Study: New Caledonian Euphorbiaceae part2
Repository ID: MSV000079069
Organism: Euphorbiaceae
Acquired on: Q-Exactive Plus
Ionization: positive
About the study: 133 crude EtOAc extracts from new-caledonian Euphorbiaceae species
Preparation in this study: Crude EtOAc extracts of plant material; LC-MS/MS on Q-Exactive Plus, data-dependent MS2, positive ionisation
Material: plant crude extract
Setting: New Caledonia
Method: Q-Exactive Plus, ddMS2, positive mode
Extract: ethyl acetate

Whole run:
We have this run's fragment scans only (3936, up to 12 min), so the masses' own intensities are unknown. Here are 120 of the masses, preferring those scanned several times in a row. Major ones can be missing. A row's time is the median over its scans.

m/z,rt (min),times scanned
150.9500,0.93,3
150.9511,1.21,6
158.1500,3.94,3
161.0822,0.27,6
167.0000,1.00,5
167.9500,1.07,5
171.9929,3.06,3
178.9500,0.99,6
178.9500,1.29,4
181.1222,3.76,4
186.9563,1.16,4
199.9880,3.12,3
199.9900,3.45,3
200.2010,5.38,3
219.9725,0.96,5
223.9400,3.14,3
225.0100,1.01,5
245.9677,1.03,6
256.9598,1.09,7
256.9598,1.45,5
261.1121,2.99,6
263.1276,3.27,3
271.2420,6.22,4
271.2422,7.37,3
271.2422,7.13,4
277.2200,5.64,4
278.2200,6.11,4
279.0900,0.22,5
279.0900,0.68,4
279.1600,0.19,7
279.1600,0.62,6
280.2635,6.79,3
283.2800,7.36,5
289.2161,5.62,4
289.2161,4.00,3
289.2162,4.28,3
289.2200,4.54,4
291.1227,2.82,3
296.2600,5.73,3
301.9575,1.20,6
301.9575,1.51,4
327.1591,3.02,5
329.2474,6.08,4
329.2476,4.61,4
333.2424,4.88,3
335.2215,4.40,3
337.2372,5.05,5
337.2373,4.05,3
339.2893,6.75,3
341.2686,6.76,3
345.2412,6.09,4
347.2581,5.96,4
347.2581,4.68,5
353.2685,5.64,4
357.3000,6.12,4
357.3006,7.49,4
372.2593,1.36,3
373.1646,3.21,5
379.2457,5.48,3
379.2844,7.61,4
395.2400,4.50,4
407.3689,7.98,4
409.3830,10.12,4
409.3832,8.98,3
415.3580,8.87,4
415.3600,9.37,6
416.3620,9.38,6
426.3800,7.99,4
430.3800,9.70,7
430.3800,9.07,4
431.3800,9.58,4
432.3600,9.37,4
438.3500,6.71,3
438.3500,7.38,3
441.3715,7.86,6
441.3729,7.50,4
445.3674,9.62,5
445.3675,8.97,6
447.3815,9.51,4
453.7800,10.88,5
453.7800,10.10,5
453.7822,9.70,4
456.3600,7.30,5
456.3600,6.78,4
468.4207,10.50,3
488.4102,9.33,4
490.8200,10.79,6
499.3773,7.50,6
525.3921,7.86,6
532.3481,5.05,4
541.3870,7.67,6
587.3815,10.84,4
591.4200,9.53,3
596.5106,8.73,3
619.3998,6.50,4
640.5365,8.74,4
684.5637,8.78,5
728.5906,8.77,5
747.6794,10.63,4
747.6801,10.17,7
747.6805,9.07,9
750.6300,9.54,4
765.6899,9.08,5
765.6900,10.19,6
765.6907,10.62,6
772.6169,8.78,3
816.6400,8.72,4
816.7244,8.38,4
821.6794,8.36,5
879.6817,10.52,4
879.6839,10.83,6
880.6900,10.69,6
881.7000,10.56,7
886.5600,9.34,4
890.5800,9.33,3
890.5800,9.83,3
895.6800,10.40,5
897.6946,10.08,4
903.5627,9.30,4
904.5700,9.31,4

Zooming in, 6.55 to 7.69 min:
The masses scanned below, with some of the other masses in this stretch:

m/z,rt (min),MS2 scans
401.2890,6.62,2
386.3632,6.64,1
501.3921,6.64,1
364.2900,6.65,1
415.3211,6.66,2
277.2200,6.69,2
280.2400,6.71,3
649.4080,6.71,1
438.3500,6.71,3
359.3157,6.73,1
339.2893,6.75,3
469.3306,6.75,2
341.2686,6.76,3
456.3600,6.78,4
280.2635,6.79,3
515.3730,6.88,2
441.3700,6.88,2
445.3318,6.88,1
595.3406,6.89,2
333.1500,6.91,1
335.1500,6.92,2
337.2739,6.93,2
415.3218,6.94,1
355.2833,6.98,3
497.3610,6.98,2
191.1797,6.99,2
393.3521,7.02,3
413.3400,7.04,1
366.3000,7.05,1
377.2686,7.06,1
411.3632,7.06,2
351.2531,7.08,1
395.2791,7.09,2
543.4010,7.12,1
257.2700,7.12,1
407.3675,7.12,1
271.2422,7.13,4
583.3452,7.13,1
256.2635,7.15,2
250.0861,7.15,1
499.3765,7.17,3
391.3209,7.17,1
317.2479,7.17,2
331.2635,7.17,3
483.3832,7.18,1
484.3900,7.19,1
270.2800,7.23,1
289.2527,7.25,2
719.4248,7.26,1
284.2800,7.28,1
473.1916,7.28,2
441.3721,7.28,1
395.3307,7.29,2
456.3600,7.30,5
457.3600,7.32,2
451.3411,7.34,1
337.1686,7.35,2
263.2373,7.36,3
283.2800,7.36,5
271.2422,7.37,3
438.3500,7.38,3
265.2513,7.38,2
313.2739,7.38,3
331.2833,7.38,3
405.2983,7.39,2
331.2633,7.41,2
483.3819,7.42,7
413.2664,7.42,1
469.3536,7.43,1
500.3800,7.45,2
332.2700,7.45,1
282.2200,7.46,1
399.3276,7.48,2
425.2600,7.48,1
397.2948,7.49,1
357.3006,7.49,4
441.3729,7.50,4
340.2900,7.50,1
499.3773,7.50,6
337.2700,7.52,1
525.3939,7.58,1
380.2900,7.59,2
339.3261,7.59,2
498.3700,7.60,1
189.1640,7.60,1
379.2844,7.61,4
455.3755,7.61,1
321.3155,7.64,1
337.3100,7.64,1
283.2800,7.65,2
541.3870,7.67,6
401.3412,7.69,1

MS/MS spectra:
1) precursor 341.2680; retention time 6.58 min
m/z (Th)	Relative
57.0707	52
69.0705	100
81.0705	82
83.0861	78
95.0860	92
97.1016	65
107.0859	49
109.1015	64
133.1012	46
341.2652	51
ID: Fragments with one fitting formula: 109.1015 C8H13+, 107.0859 C8H11+, 97.1016 C7H13+, 95.0860 C7H11+, 83.0861 C6H11+, 81.0705 C6H9+, 69.0705 C5H9+.

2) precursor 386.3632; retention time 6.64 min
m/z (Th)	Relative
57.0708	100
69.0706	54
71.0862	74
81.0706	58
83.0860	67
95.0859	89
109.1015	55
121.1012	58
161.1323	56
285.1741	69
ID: Fragments with one fitting formula: 161.1323 C12H17+, 109.1015 C8H13+, 95.0859 C7H11+, 83.0860 C6H11+, 81.0706 C6H9+, 71.0862 C5H11+.

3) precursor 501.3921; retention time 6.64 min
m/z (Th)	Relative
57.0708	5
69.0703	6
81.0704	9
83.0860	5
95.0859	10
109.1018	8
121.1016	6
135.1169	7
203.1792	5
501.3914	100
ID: Fragments with one fitting formula: 109.1018 C8H13+, 95.0859 C7H11+, 83.0860 C6H11+, 81.0704 C6H9+, 69.0703 C5H9+.

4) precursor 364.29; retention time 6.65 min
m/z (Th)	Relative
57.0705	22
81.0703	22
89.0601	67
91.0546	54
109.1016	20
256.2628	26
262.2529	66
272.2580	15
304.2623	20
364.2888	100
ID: Fragments with one fitting formula: 109.1016 C8H13+, 91.0546 C7H7+, 89.0601 C4H9O2+, 81.0703 C6H9+, 57.0705 C4H9+.

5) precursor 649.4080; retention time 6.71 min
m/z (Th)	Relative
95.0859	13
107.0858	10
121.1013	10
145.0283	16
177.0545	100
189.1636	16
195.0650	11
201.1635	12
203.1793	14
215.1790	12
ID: Fragments with one fitting formula: 107.0858 C8H11+, 95.0859 C7H11+.

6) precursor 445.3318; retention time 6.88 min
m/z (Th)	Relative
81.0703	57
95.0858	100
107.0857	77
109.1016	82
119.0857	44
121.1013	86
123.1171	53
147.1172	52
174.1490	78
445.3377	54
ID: Fragments with one fitting formula: 174.1490 C9H20NO2+, 119.0857 C9H11+, 109.1016 C8H13+, 107.0857 C8H11+, 95.0858 C7H11+, 81.0703 C6H9+.

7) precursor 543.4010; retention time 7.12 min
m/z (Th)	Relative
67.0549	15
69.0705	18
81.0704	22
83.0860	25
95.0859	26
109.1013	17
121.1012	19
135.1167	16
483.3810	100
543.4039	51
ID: Fragments with one fitting formula: 109.1013 C8H13+, 95.0859 C7H11+, 83.0860 C6H11+, 81.0704 C6H9+, 69.0705 C5H9+, 67.0549 C5H7+.

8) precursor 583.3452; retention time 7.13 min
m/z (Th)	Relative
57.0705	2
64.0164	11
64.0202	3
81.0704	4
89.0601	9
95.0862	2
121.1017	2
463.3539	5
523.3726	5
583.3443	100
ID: Fragments with one fitting formula: 95.0862 C7H11+, 89.0601 C4H9O2+, 81.0704 C6H9+, 57.0705 C4H9+.

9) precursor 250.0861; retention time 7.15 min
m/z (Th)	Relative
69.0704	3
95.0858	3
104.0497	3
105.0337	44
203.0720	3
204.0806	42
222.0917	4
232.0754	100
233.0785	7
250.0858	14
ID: No annotation.

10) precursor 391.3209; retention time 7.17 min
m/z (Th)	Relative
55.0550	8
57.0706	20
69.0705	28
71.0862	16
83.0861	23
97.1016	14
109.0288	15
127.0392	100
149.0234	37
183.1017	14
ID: Fragments with one fitting formula: 127.0392 C6H7O3+, 109.0288 C6H5O2+, 97.1016 C7H13+, 83.0861 C6H11+, 71.0862 C5H11+, 69.0705 C5H9+.

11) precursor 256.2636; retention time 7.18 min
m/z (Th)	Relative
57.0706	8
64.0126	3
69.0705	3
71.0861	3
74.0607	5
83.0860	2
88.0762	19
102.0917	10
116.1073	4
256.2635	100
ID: [M+H]+, C16H33NO, CCCCCCCCCCCCCCCC(N)=O, Palmitamide [level 2] Chain isomers are possible.
Peak formulas, by exact mass: 256.2635 C16H34NO+ (precursor); 116.1073 C6H14NO+; 102.0917 C5H12NO+; 88.0762 C4H10NO+; 83.0860 C6H11+; 74.0607 C3H8NO+; 71.0861 C5H11+; 69.0705 C5H9+; 57.0706 C4H9+

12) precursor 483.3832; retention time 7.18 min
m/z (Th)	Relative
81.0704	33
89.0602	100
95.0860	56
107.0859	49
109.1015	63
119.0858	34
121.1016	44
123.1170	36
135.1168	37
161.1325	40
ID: C32H51O3+ fits the precursor's mass; [M+H]+ of C32H50O3. Structure not assigned.
Peak formulas, by exact mass: 161.1325 C12H17+; 119.0858 C9H11+; 109.1015 C8H13+; 107.0859 C8H11+; 95.0860 C7H11+; 81.0704 C6H9+

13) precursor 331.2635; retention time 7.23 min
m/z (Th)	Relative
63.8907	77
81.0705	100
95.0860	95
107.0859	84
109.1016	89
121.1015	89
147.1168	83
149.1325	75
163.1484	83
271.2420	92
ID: Tentative: FA 20:5 ethyl ester (C22H34O2, [M+H]+). Ambiguous: FA 22:5 fits too.
Peak formulas, by exact mass: 163.1484 C12H19+; 149.1325 C11H17+; 109.1016 C8H13+; 107.0859 C8H11+; 95.0860 C7H11+; 81.0705 C6H9+

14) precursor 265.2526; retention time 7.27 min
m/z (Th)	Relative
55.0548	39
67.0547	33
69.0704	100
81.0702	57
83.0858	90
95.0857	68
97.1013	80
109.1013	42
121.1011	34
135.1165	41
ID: C18H34O2, seen as [M+H-H2O]+: FA 18:1.
Peak formulas, by exact mass: 109.1013 C8H13+; 97.1013 C7H13+; 95.0857 C7H11+; 83.0858 C6H11+; 81.0702 C6H9+; 69.0704 C5H9+; 67.0547 C5H7+; 55.0548 C4H7+

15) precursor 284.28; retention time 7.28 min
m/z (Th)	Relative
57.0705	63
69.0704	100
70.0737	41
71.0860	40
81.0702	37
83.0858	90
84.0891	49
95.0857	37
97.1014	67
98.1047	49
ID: Fragments with one fitting formula: 83.0858 C6H11+, 81.0702 C6H9+, 71.0860 C5H11+, 69.0704 C5H9+, 57.0705 C4H9+.

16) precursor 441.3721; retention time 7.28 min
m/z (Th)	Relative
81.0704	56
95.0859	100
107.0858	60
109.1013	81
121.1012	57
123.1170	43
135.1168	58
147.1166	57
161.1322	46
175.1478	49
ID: Protopanaxatriol, C30H52O4, [M+H-2H2O]+, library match (level 2). SMILES C12C(O)CC3C4(C)CCC(O)C(C)(C)C4C(O)CC3(C)C1(C)CCC2C(C)(O)CCC=C(C)C.
Peak formulas, by exact mass: 175.1478 C13H19+; 161.1322 C12H17+; 109.1013 C8H13+; 107.0858 C8H11+; 95.0859 C7H11+; 81.0704 C6H9+

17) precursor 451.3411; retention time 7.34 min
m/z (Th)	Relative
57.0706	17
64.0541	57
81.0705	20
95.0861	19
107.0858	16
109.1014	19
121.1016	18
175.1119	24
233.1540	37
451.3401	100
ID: Fragments with one fitting formula: 109.1014 C8H13+, 107.0858 C8H11+, 95.0861 C7H11+, 81.0705 C6H9+.

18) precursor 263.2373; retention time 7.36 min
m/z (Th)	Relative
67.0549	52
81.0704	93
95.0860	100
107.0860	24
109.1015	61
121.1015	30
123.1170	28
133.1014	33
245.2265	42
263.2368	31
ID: Level 2: 2,4,6-Tri-tert-butylphenol | C18H30O | [M+H]+ | c1(O)c(C(C)(C)C)cc(C(C)(C)C)cc1C(C)(C)C Stereochemistry is not determined.
Peak formulas, by exact mass: 263.2368 C18H31O+ (precursor); 245.2265 C18H29+; 109.1015 C8H13+; 107.0860 C8H11+; 95.0860 C7H11+; 81.0704 C6H9+; 67.0549 C5H7+

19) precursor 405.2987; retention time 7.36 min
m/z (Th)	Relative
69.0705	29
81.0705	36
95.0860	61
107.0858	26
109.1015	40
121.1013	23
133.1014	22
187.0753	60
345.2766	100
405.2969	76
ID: Fragments with one fitting formula: 109.1015 C8H13+, 107.0858 C8H11+, 95.0860 C7H11+, 81.0705 C6H9+, 69.0705 C5H9+.

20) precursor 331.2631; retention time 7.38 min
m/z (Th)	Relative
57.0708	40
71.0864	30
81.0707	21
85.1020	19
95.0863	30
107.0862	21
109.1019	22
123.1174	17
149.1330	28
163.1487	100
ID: Fragments with one fitting formula: 163.1487 C12H19+, 149.1330 C11H17+, 109.1019 C8H13+, 107.0862 C8H11+.

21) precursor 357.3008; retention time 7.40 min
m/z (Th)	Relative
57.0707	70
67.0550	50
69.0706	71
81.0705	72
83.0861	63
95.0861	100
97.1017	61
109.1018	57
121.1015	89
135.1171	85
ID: MG 18:1, C21H40O4, [M+H]+ (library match). Double-bond position and branching are not determined.
Peak formulas, by exact mass: 109.1018 C8H13+; 97.1017 C7H13+; 95.0861 C7H11+; 83.0861 C6H11+; 81.0705 C6H9+; 69.0706 C5H9+; 67.0550 C5H7+; 57.0707 C4H9+

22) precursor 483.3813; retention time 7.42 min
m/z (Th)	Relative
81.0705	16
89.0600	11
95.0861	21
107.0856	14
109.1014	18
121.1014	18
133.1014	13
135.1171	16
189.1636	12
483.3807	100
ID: Level 3: C32H50O3 | [M+H]+ | C=C(C)C1CCC2(COC(C)=O)CCC3(C)C(CCC4C5(C)CCC(=O)C(C)(C)C5CCC43C)C12 or isomer.
Peak formulas, by exact mass: 483.3807 C32H51O3+ (precursor); 189.1636 C14H21+; 109.1014 C8H13+; 107.0856 C8H11+; 95.0861 C7H11+; 81.0705 C6H9+

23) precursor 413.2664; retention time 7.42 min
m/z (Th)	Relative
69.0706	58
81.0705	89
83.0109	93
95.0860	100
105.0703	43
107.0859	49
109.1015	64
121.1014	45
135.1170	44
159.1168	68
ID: Fragments with one fitting formula: 159.1168 C12H15+, 109.1015 C8H13+, 107.0859 C8H11+, 105.0703 C8H9+, 95.0860 C7H11+, 81.0705 C6H9+, 69.0706 C5H9+.

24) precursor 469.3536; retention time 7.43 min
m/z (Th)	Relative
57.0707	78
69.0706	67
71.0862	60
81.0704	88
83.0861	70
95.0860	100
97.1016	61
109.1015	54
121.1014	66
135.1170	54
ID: Fragments with one fitting formula: 109.1015 C8H13+, 97.1016 C7H13+, 95.0860 C7H11+, 83.0861 C6H11+, 81.0704 C6H9+, 71.0862 C5H11+, 69.0706 C5H9+.

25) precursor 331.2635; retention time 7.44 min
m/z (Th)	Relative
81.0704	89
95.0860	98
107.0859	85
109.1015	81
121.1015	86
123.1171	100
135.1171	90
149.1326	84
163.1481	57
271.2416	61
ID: [M+H]+ of C22H34O2. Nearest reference: FA 20:5 ethyl ester; the fit is partial. Alternative with the same formula: FA 22:5.
Peak formulas, by exact mass: 163.1481 C12H19+; 149.1326 C11H17+; 109.1015 C8H13+; 107.0859 C8H11+; 95.0860 C7H11+; 81.0704 C6H9+

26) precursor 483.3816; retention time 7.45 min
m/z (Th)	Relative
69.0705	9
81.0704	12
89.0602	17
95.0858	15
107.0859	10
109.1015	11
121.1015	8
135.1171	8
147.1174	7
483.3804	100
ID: Formula C32H50O3 ([M+H]+), rings plus double bonds: 8. No structure assigned.
Peak formulas, by exact mass: 483.3804 C32H51O3+ (precursor); 109.1015 C8H13+; 107.0859 C8H11+; 95.0858 C7H11+; 81.0704 C6H9+; 69.0705 C5H9+

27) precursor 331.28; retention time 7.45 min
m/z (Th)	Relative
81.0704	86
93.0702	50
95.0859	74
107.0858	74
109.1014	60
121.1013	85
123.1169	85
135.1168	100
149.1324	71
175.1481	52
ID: Fragments with one fitting formula: 109.1014 C8H13+, 107.0858 C8H11+, 95.0859 C7H11+, 93.0702 C7H9+, 81.0704 C6H9+.

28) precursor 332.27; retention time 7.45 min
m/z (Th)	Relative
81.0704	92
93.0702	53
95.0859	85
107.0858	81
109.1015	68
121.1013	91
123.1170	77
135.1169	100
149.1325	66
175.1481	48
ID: Fragments with one fitting formula: 149.1325 C11H17+, 109.1015 C8H13+, 107.0858 C8H11+, 95.0859 C7H11+, 93.0702 C7H9+, 81.0704 C6H9+.

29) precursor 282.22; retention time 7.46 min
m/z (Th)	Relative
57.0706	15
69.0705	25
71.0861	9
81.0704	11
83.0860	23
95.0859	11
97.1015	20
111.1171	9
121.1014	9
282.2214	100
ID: Fragments with one fitting formula: 111.1171 C8H15+, 97.1015 C7H13+, 95.0859 C7H11+, 83.0860 C6H11+, 81.0704 C6H9+, 71.0861 C5H11+, 69.0705 C5H9+.

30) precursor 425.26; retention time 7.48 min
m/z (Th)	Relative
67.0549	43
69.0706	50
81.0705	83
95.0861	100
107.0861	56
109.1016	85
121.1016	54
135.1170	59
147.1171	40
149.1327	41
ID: Fragments with one fitting formula: 149.1327 C11H17+, 109.1016 C8H13+, 107.0861 C8H11+, 95.0861 C7H11+, 81.0705 C6H9+.

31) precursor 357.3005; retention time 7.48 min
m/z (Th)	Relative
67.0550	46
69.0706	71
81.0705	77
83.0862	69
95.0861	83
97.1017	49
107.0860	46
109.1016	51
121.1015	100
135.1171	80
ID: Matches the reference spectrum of MG 18:1: C21H40O4, ion [M+H]+.
Peak formulas, by exact mass: 109.1016 C8H13+; 107.0860 C8H11+; 97.1017 C7H13+; 95.0861 C7H11+; 83.0862 C6H11+; 81.0705 C6H9+; 69.0706 C5H9+; 67.0550 C5H7+

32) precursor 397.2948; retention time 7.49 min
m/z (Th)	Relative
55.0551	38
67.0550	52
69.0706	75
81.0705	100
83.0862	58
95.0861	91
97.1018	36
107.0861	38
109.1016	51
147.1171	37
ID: Fragments with one fitting formula: 109.1016 C8H13+, 107.0861 C8H11+, 97.1018 C7H13+, 95.0861 C7H11+, 83.0862 C6H11+, 81.0705 C6H9+.

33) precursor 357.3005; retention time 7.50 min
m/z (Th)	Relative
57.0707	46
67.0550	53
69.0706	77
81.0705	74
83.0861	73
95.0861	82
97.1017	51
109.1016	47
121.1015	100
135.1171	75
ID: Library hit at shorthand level: MG 18:1 | C21H40O4 | [M+H]+.
Peak formulas, by exact mass: 109.1016 C8H13+; 97.1017 C7H13+; 95.0861 C7H11+; 83.0861 C6H11+; 81.0705 C6H9+; 69.0706 C5H9+; 67.0550 C5H7+; 57.0707 C4H9+

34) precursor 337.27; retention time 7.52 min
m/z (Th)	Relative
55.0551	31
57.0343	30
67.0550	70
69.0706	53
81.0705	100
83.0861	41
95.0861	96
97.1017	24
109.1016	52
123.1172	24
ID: Fragments with one fitting formula: 109.1016 C8H13+, 97.1017 C7H13+, 95.0861 C7H11+, 83.0861 C6H11+, 81.0705 C6H9+.

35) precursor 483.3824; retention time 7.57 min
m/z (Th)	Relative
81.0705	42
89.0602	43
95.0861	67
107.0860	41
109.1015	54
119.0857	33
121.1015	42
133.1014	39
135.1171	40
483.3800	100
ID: [M+H]+ of C32H50O3; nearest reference C=C(C)C1CCC2(COC(C)=O)CCC3(C)C(CCC4C5(C)CCC(=O)C(C)(C)C5CCC43C)C12, or a close isomer.
Peak formulas, by exact mass: 483.3800 C32H51O3+ (precursor); 119.0857 C9H11+; 109.1015 C8H13+; 107.0860 C8H11+; 95.0861 C7H11+; 81.0705 C6H9+

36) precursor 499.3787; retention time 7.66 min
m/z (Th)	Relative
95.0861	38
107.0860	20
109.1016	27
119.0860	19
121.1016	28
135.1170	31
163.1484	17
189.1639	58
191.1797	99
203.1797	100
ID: Level 2: Ursolic acid 3-acetate | C32H50O4 | [M+H]+ | CC(=O)OC1CCC2(C)C(CCC3(C)C2CC=C2C4C(C)C(C)CCC4(C(=O)O)CCC23C)C1(C)C Could also be Oleanolic acid 3-acetate (CC(=O)OC1CCC2(C)C(CCC3(C)C2CC=C2C4CC(C)(C)CCC4(C(=O)O)CCC23C)C1(C)C).
Peak formulas, by exact mass: 203.1797 C15H23+; 191.1797 C14H23+; 189.1639 C14H21+; 163.1484 C12H19+; 119.0860 C9H11+; 109.1016 C8H13+; 107.0860 C8H11+; 95.0861 C7H11+

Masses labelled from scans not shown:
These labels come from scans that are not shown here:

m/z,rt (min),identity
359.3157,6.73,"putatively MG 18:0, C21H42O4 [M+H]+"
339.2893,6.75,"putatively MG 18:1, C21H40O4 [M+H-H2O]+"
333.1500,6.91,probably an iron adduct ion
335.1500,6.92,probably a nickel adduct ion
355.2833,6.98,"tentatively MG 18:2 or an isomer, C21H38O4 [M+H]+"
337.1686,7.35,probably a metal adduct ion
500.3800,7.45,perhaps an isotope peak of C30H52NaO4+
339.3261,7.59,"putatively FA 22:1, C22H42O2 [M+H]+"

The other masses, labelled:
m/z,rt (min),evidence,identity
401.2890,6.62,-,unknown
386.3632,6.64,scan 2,unknown
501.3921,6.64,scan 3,unknown
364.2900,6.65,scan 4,unknown
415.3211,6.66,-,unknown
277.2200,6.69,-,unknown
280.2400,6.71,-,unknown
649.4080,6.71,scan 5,unknown
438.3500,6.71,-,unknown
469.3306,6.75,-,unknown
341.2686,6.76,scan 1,unknown
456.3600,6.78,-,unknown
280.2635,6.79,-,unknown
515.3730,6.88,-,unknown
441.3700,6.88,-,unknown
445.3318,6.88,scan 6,unknown
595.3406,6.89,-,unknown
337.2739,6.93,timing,probably [M+H-H2O]+ of the molecule that gives 355.2833 (tentatively MG 18:2 or an isomer)
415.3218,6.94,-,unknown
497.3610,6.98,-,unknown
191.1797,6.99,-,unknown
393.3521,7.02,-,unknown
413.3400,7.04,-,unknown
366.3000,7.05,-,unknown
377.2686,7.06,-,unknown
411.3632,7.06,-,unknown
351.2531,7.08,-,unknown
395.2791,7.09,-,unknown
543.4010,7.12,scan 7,unknown
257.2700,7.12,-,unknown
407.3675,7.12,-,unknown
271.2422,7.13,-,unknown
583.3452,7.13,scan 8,unknown
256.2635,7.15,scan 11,"putatively Palmitamide or an isomer, C16H33NO [M+H]+, usually a lab contaminant"
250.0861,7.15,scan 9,unknown
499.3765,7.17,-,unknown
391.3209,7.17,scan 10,unknown
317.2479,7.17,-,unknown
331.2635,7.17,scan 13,"tentatively FA 20:5 ethyl ester or an isomer, C22H34O2 [M+H]+"
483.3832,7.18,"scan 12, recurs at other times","probably C32H50O3 [M+H]+ (perhaps background, or a peak's tail)"
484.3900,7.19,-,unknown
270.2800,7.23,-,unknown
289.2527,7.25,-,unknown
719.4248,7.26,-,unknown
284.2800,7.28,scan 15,unknown
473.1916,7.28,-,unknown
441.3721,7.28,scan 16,"putatively Protopanaxatriol, C30H52O4 [M+H-2H2O]+"
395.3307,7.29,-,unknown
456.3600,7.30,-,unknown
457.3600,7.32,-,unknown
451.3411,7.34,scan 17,unknown
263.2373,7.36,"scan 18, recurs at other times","putatively 2,4,6-Tri-tert-butylphenol, C18H30O [M+H]+, usually a lab contaminant (perhaps background, or a peak's tail)"
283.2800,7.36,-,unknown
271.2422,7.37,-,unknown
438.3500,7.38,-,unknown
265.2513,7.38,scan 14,"putatively FA 18:1, C18H34O2 [M+H-H2O]+"
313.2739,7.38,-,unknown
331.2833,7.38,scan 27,unknown
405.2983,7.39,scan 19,unknown
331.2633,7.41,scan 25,"tentatively FA 20:5 ethyl ester or an isomer, C22H34O2 [M+H]+"
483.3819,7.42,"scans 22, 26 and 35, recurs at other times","tentatively C=C(C)C1CCC2(COC(C)=O)CCC3(C)C(CCC4C5(C)CCC(=O)C(C)(C)C5CCC43C)C12 or an isomer, C32H50O3 [M+H]+ (perhaps background, or a peak's tail)"
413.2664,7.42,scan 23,unknown
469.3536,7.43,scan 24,unknown
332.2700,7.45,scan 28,unknown
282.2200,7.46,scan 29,unknown
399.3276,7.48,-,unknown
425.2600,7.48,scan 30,unknown
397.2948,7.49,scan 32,unknown
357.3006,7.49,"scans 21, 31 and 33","putatively MG 18:1, C21H40O4 [M+H]+"
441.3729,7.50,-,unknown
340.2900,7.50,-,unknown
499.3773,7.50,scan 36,"putatively Ursolic acid 3-acetate or an isomer, C32H50O4 [M+H]+"
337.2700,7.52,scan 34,unknown
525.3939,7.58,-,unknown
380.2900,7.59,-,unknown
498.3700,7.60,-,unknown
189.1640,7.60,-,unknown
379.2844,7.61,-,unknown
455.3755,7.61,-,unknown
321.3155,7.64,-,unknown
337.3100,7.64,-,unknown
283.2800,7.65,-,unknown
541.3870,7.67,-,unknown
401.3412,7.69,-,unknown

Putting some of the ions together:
- At 6.98 min, 2 masses probably come from one molecule, tentatively MG 18:2 or an isomer (C21H38O4): 355.2833 [M+H]+ and 337.2739 [M+H-H2O]+.